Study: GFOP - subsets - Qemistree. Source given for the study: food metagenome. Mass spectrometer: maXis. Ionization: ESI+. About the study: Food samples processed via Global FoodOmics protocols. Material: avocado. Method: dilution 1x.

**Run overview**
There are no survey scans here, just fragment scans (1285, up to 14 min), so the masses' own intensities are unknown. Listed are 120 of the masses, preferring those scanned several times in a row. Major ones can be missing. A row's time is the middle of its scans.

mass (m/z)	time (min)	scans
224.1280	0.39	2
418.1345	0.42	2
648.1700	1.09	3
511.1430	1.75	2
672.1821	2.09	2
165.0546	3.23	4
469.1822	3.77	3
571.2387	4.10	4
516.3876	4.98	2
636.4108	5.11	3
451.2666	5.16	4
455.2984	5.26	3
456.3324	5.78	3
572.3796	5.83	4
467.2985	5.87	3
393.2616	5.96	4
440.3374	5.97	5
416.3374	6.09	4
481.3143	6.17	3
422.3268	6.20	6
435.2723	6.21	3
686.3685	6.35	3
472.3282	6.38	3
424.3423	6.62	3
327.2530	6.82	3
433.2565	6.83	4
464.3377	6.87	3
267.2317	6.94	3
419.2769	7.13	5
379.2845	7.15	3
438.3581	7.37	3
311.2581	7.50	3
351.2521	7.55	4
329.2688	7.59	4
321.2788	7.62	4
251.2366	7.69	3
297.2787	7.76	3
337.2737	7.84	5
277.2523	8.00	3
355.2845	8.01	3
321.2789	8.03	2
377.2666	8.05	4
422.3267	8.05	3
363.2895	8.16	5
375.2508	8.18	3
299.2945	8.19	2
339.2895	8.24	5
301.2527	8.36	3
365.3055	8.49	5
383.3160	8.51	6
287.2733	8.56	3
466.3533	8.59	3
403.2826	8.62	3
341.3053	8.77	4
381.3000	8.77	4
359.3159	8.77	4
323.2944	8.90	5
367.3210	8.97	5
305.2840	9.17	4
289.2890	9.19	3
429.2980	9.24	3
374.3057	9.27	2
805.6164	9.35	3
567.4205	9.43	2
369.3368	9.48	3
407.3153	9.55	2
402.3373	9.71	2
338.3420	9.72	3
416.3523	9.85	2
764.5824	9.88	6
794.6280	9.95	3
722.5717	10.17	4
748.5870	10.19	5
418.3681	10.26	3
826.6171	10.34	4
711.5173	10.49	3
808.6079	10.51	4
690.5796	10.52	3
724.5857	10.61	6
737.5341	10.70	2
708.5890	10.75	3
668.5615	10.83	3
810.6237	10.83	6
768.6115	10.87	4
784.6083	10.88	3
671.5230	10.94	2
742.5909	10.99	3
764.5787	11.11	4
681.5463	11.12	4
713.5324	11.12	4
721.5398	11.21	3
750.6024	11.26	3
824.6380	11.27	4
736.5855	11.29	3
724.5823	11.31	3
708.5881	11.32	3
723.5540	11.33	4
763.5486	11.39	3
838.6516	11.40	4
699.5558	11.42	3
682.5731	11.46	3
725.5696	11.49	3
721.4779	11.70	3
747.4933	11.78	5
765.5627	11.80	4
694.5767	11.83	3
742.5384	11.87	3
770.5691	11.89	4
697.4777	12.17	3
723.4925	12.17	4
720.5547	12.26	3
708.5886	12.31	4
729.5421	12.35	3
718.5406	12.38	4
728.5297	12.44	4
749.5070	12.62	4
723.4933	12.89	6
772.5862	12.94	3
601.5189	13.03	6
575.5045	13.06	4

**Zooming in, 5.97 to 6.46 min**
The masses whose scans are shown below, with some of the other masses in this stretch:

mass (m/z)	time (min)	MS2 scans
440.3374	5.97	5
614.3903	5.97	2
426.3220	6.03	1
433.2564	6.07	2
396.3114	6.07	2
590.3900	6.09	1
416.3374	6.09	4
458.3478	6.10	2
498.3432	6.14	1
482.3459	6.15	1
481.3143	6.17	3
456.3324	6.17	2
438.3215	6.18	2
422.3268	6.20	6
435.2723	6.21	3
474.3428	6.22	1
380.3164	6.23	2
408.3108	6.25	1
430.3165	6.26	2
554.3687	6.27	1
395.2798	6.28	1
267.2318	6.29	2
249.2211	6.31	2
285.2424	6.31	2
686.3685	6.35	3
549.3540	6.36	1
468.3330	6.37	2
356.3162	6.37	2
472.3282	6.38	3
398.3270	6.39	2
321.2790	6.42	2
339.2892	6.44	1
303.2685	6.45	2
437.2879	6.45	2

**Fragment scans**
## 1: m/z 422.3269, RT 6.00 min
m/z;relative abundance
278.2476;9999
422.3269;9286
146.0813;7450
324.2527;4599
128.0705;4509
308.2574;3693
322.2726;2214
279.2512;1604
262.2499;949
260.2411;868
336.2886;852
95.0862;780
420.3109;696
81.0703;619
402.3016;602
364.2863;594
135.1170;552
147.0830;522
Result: Ion formula C25H44NO4+; adduct and structure open. Another ion of the same compound would help confirm this.
Fragment ions: 422.3269 C25H44NO4+ (precursor) | 364.2863 C22H38NO3+ loss of C3H6O | 324.2527 C19H34NO3+ loss of C6H10O | 278.2476 C18H32NO+ | 146.0813 C6H12NO3+ | 128.0705 C6H10NO2+ | 95.0862 C7H11+ | 81.0703 C6H9+

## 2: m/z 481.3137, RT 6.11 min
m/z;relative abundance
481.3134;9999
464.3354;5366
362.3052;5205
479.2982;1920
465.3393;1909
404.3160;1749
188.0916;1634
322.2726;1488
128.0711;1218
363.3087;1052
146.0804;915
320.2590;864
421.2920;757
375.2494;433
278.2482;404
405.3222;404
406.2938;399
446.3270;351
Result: Losses from the precursor: C2H4O2 to 421.2920. Small ions: 128.0711 C6H10NO2+. No confident formula. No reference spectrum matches.

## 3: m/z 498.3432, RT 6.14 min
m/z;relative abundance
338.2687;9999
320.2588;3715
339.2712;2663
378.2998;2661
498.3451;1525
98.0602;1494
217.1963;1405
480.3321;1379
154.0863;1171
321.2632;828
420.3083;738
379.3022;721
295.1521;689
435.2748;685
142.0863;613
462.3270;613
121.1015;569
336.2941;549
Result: Best ion formula, uncertain: C27H48NO7+.
Fragment ions: 498.3451 C27H48NO7+ (precursor) | 480.3321 C27H46NO6+ loss of H2O | 435.2748 C25H39O6+ | 378.2998 C23H40NO3+ | 338.2687 C20H36NO3+ | 320.2588 C20H34NO2+ | 217.1963 C16H25+ | 154.0863 C8H12NO2+ | 142.0863 C7H12NO2+ | 98.0602 C5H8NO+

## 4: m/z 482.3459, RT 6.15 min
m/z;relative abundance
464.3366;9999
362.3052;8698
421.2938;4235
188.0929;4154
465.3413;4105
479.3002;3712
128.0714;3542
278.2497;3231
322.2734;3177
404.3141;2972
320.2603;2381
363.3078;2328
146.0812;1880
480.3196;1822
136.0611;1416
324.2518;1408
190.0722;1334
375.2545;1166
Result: Losses from the precursor: H2O to 464.3366. Small ions: 146.0812 C6H12NO3+, 128.0714 C6H10NO2+. No confident formula. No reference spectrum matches.

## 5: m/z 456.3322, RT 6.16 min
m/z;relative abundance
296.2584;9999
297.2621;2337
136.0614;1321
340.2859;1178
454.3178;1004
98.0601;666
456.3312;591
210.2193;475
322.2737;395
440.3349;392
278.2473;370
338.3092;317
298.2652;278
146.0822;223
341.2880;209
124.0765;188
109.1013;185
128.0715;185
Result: Best ion formula, uncertain: C25H46NO6+.
Fragment ions: 456.3312 C25H46NO6+ (precursor) | 340.2859 C20H38NO3+ | 296.2584 C18H34NO2+ | 136.0614 C4H10NO4+ | 98.0601 C5H8NO+

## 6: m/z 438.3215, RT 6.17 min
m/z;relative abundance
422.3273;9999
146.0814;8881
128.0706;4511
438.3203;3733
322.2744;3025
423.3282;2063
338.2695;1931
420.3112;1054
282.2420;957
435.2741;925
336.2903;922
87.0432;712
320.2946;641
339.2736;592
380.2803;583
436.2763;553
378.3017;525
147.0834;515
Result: Ion formula C25H44NO5+; adduct and structure open.
Fragment ions: 420.3112 C25H42NO4+ loss of H2O | 380.2803 C22H38NO4+ loss of C3H6O | 378.3017 C23H40NO3+ loss of C2H4O2 | 338.2695 C20H36NO3+ | 336.2903 C21H38NO2+ | 322.2744 C20H36NO2+ | 320.2946 C21H38NO+ | 282.2420 C17H32NO2+ | 146.0814 C6H12NO3+ | 128.0706 C6H10NO2+ | 87.0432 C4H7O2+

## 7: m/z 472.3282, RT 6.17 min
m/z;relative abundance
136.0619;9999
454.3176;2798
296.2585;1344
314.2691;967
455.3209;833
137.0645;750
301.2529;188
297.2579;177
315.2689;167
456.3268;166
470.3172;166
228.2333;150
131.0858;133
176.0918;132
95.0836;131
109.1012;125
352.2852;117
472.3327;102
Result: Losses from the precursor: H2O to 454.3176. Candidate ion formulas, none certain: C26H42N5O3+, score 0.89. If right, neutral C26H41N5O3, [M+H]+. If C26H42N5O3+: assigned ions: 454.3176 C26H40N5O2+, 314.2691 C18H36NO3+, 296.2585 C18H34NO2+, 136.0619 C5H6N5+. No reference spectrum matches.

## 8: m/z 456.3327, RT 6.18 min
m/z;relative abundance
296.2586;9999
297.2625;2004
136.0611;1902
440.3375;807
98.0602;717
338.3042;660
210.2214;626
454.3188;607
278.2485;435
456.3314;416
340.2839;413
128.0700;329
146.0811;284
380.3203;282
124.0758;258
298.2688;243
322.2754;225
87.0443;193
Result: Best ion formula, uncertain: C25H46NO6+.
Fragment ions: 456.3314 C25H46NO6+ (precursor) | 340.2839 C20H38NO3+ | 296.2586 C18H34NO2+ | 278.2485 C18H32NO+ | 210.2214 C14H28N+ | 136.0611 C4H10NO4+ | 98.0602 C5H8NO+

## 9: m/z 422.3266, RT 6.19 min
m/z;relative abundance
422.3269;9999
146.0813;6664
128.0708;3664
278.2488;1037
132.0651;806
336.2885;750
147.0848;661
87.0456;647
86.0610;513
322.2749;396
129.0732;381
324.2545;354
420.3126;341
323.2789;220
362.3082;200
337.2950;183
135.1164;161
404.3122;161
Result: Best ion formula, uncertain: C25H44NO4+.
Fragment ions: 422.3269 C25H44NO4+ (precursor) | 324.2545 C19H34NO3+ loss of C6H10O | 322.2749 C20H36NO2+ | 278.2488 C18H32NO+ | 146.0813 C6H12NO3+ | 132.0651 C5H10NO3+ | 128.0708 C6H10NO2+ | 86.0610 C4H8NO+

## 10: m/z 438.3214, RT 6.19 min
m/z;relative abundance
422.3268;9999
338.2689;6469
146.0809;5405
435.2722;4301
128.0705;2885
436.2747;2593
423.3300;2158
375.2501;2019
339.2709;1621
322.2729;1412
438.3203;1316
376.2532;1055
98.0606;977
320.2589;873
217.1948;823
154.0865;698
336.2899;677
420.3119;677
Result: Ion formula C25H44NO5+; adduct and structure open.

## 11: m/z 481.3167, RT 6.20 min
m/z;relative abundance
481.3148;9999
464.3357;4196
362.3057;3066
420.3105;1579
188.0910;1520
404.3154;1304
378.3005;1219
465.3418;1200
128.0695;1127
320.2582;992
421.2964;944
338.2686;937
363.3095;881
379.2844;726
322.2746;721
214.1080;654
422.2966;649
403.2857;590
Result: Losses from the precursor: C2H4O2 to 421.2964. No confident formula. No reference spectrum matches.

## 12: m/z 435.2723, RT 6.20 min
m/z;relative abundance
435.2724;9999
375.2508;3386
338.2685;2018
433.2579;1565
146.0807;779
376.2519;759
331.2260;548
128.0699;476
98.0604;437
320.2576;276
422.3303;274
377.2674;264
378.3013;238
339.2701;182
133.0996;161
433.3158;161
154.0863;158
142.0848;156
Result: Best ion formula, uncertain: C23H40NaO6+.

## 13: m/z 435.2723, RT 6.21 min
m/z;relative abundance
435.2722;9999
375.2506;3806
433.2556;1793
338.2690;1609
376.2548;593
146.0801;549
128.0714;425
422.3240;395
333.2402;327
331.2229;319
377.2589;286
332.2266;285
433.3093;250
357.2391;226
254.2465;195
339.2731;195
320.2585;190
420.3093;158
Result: Best ion formula, uncertain: C23H40NaO6+.

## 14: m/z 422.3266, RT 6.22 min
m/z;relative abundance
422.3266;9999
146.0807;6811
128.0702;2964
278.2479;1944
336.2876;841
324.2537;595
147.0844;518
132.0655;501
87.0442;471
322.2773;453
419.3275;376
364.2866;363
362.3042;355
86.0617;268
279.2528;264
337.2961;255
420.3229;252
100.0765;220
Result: Best ion formula, uncertain: C25H44NO4+.
Fragment ions: 422.3266 C25H44NO4+ (precursor) | 364.2866 C22H38NO3+ loss of C3H6O | 324.2537 C19H34NO3+ loss of C6H10O | 278.2479 C18H32NO+ | 146.0807 C6H12NO3+ | 132.0655 C5H10NO3+ | 128.0702 C6H10NO2+ | 87.0442 C4H7O2+

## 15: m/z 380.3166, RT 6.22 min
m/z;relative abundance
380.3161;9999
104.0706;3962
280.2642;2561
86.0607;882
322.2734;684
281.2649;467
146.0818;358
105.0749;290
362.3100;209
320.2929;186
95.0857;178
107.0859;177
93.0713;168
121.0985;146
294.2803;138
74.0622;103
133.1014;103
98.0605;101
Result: Ion formula C23H42NO3+; adduct and structure open.
Fragment ions: 380.3161 C23H42NO3+ (precursor) | 322.2734 C20H36NO2+ loss of C3H6O | 280.2642 C18H34NO+ | 146.0818 C6H12NO3+ | 107.0859 C8H11+ | 104.0706 C4H10NO2+ | 95.0857 C7H11+ | 86.0607 C4H8NO+

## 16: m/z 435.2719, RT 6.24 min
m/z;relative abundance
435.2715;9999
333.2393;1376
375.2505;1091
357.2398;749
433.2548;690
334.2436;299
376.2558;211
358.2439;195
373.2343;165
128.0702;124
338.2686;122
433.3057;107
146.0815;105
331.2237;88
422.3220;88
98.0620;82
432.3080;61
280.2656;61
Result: C23H40NaO6+; most likely C23H40O6 as [M+Na]+. No structure assigned.
Fragment ions: 435.2715 C23H40NaO6+ (precursor) | 375.2505 C21H36NaO4+ loss of C2H4O2 | 373.2343 C21H34NaO4+ loss of C2H6O2 | 357.2398 C21H34NaO3+ loss of C2H6O3 | 333.2393 C19H34NaO3+ | 331.2237 C19H32NaO3+

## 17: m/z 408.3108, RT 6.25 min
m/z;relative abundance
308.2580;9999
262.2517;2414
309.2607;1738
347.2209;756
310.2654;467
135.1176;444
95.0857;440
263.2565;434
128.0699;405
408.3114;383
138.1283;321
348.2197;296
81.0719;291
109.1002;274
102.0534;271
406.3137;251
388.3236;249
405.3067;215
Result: C24H42NO4+; most likely C24H41NO4 as [M+H]+. No structure assigned.
Fragment ions: 408.3114 C24H42NO4+ (precursor) | 308.2580 C19H34NO2+ | 128.0699 C6H10NO2+ | 95.0857 C7H11+

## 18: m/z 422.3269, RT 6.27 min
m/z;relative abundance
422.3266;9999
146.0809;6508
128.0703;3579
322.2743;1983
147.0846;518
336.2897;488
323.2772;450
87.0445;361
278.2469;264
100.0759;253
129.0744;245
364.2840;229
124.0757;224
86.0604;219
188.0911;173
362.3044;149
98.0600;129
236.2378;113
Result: Best ion formula, uncertain: C25H44NO4+.
Fragment ions: 422.3266 C25H44NO4+ (precursor) | 336.2897 C21H38NO2+ loss of C4H6O2 | 322.2743 C20H36NO2+ | 146.0809 C6H12NO3+ | 128.0703 C6H10NO2+ | 87.0445 C4H7O2+

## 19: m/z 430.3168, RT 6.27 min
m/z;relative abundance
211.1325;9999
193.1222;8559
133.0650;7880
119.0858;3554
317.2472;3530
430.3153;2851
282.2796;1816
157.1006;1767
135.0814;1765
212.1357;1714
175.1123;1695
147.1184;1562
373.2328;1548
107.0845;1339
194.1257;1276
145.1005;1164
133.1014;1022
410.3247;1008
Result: Elutes with scan 16, and the two masses fit one molecule, C23H40O6, as [M+Na]+ there and [M+NH4]+ here. So this ion is probably C23H44NO6+.
Fragment ions: 430.3153 C23H44NO6+ (precursor) | 317.2472 C21H33O2+ | 282.2796 C18H36NO+ | 211.1325 C12H19O3+ | 193.1222 C12H17O2+ | 175.1123 C12H15O+ | 157.1006 C12H13+ | 145.1005 C11H13+ | 135.0814 C9H11O+ | 133.1014 C10H13+ | 133.0650 C9H9O+ | 119.0858 C9H11+

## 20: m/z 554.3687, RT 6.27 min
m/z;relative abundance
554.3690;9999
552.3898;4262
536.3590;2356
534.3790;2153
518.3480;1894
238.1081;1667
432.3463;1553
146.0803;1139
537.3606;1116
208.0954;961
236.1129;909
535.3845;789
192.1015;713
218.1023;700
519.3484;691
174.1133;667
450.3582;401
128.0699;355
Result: Best ion formula, uncertain: C30H52NO8+.
Fragment ions: 554.3690 C30H52NO8+ (precursor) | 536.3590 C30H50NO7+ loss of H2O | 518.3480 C30H48NO6+ loss of 2 H2O | 450.3582 C27H48NO4+ | 432.3463 C27H46NO3+ | 238.1081 C12H16NO4+ | 236.1129 C9H18NO6+ | 218.1023 C9H16NO5+ | 192.1015 C11H14NO2+ | 174.1133 C8H16NO3+ | 128.0699 C6H10NO2+

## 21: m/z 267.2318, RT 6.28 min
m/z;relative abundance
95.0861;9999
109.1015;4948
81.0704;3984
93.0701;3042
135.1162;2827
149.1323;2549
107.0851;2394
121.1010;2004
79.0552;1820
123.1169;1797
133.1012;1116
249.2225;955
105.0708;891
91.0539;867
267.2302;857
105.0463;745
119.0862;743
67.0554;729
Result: Ion formula C17H31O2+; adduct and structure open.
Fragment ions: 267.2302 C17H31O2+ (precursor) | 249.2225 C17H29O+ loss of H2O | 149.1323 C11H17+ | 133.1012 C10H13+ | 123.1169 C9H15+ | 119.0862 C9H11+ | 109.1015 C8H13+ | 107.0851 C8H11+ | 105.0708 C8H9+ | 95.0861 C7H11+ | 93.0701 C7H9+ | 91.0539 C7H7+ | 81.0704 C6H9+ | 79.0552 C6H7+

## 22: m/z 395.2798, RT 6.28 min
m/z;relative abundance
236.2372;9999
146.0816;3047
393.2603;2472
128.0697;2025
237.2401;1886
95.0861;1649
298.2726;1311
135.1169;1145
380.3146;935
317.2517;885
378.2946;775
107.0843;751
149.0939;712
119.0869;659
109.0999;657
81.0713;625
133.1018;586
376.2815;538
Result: Best ion formula, uncertain: C23H39O5+. This scan alone may not settle the call. Much of the strong signal is not assigned to this ion.

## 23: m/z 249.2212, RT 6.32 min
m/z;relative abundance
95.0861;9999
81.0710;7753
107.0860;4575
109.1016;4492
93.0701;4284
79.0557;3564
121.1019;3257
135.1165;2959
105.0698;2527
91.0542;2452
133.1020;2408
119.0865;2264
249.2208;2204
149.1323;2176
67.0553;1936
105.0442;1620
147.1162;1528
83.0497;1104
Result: Ion formula C17H29O+; adduct and structure open.
Fragment ions: 249.2208 C17H29O+ (precursor) | 149.1323 C11H17+ | 147.1162 C11H15+ | 133.1020 C10H13+ | 119.0865 C9H11+ | 109.1016 C8H13+ | 107.0860 C8H11+ | 105.0698 C8H9+ | 95.0861 C7H11+ | 93.0701 C7H9+ | 91.0542 C7H7+ | 83.0497 C5H7O+ | 67.0553 C5H7+

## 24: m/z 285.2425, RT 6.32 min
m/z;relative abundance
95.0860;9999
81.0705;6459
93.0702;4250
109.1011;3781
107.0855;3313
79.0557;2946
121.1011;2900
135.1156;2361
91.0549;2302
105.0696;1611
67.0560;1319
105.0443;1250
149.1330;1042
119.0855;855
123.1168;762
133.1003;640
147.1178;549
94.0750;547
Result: Ion formula C17H33O3+; adduct and structure open.
Fragment ions: 149.1330 C11H17+ | 147.1178 C11H15+ | 123.1168 C9H15+ | 119.0855 C9H11+ | 109.1011 C8H13+ | 107.0855 C8H11+ | 105.0696 C8H9+ | 95.0860 C7H11+ | 93.0702 C7H9+ | 91.0549 C7H7+ | 81.0705 C6H9+

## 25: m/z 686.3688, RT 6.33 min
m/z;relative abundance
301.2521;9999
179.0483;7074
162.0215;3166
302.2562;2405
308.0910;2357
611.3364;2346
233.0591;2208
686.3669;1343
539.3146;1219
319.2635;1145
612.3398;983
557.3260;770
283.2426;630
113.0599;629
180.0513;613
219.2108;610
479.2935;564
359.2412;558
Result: C33H56N3O10S+; most likely C33H55N3O10S as [M+H]+. No structure assigned. Likely class: Carboxylic acids and derivatives.
Fragment ions: 686.3669 C33H56N3O10S+ (precursor) | 611.3364 C31H51N2O8S+ loss of C2H5NO2 | 557.3260 C28H49N2O7S+ | 539.3146 C28H47N2O6S+ | 479.2935 C26H43N2O4S+ | 359.2412 C23H35OS+ | 319.2635 C21H35O2+ | 301.2521 C21H33O+ | 283.2426 C21H31+ | 219.2108 C16H27+ | 179.0483 C5H11N2O3S+ | 113.0599 C6H9O2+

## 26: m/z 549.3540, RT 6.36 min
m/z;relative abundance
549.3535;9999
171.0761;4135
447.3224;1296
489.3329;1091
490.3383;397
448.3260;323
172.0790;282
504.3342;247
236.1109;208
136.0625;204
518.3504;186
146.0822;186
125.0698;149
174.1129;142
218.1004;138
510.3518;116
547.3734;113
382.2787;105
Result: Losses from the precursor: C2H4O2 to 489.3329. Small ions: 171.0761 C7H11N2O3+. No confident formula. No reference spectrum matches.

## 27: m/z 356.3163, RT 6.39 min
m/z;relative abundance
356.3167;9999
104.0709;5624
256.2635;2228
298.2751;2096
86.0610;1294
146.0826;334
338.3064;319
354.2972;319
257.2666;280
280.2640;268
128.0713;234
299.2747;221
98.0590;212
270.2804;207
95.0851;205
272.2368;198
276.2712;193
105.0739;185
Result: Ion formula C21H42NO3+; adduct and structure open.
Fragment ions: 356.3167 C21H42NO3+ (precursor) | 338.3064 C21H40NO2+ loss of H2O | 298.2751 C18H36NO2+ loss of C3H6O | 280.2640 C18H34NO+ loss of C3H8O2 | 256.2635 C16H34NO+ | 128.0713 C6H10NO2+ | 104.0709 C4H10NO2+ | 86.0610 C4H8NO+

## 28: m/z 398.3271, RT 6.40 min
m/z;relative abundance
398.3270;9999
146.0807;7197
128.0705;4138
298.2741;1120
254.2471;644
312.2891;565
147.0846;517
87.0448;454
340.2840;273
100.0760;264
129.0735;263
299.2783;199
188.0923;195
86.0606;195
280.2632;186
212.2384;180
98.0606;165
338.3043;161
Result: Best ion formula, uncertain: C23H44NO4+.
Fragment ions: 398.3270 C23H44NO4+ (precursor) | 312.2891 C19H38NO2+ loss of C4H6O2 | 298.2741 C18H36NO2+ | 146.0807 C6H12NO3+ | 128.0705 C6H10NO2+ | 87.0448 C4H7O2+

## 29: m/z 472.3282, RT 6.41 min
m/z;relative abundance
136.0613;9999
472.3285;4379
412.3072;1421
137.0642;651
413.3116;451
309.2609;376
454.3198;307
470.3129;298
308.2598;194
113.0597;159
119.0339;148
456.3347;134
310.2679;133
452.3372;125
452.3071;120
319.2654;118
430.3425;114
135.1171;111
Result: Losses from the precursor: C2H4O2 to 412.3072. No confident formula. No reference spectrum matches.

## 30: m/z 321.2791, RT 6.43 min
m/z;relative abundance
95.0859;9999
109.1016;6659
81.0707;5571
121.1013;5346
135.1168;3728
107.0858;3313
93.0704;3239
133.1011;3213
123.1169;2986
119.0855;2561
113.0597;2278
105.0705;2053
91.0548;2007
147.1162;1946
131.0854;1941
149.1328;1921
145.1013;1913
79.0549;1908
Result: Ion formula C21H37O2+; adduct and structure open.
Fragment ions: 149.1328 C11H17+ | 147.1162 C11H15+ | 145.1013 C11H13+ | 133.1011 C10H13+ | 131.0854 C10H11+ | 123.1169 C9H15+ | 119.0855 C9H11+ | 113.0597 C6H9O2+ | 109.1016 C8H13+ | 107.0858 C8H11+ | 105.0705 C8H9+ | 95.0859 C7H11+ | 93.0704 C7H9+ | 91.0548 C7H7+ | 81.0707 C6H9+ | 79.0549 C6H7+

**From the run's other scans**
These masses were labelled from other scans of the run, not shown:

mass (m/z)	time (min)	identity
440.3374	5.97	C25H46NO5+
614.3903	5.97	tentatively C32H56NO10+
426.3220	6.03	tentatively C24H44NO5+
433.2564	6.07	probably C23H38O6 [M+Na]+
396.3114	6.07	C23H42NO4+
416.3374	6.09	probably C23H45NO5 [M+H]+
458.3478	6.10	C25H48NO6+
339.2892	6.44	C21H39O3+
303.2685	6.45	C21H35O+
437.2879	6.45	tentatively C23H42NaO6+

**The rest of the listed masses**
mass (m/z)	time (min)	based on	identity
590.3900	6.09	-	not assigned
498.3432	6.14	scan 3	tentatively C27H48NO7+
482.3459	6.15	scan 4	not assigned
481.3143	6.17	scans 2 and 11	not assigned
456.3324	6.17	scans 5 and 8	tentatively C25H46NO6+
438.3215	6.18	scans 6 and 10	C25H44NO5+
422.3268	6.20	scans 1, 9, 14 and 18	probably C25H44NO4+
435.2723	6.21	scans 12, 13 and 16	probably C23H40O6 [M+Na]+
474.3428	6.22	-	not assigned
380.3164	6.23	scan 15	C23H42NO3+
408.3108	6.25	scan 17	probably C24H41NO4 [M+H]+
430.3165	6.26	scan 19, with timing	probably [M+NH4]+ of the molecule that gives 435.2723 (C23H40O6)
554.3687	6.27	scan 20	tentatively C30H52NO8+
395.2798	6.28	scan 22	tentatively C23H39O5+ (the spectrum may be mixed)
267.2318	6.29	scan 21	C17H31O2+
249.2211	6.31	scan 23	C17H29O+
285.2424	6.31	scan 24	C17H33O3+
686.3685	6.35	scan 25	probably C33H55N3O10S [M+H]+
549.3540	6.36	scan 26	not assigned
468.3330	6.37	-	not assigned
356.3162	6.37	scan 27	C21H42NO3+
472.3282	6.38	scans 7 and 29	not assigned
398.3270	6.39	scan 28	tentatively C23H44NO4+
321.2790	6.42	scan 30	C21H37O2+

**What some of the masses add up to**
- At 6.21 min, 2 masses probably come from one molecule, C23H40O6: 435.2723 [M+Na]+ and 430.3165 [M+NH4]+.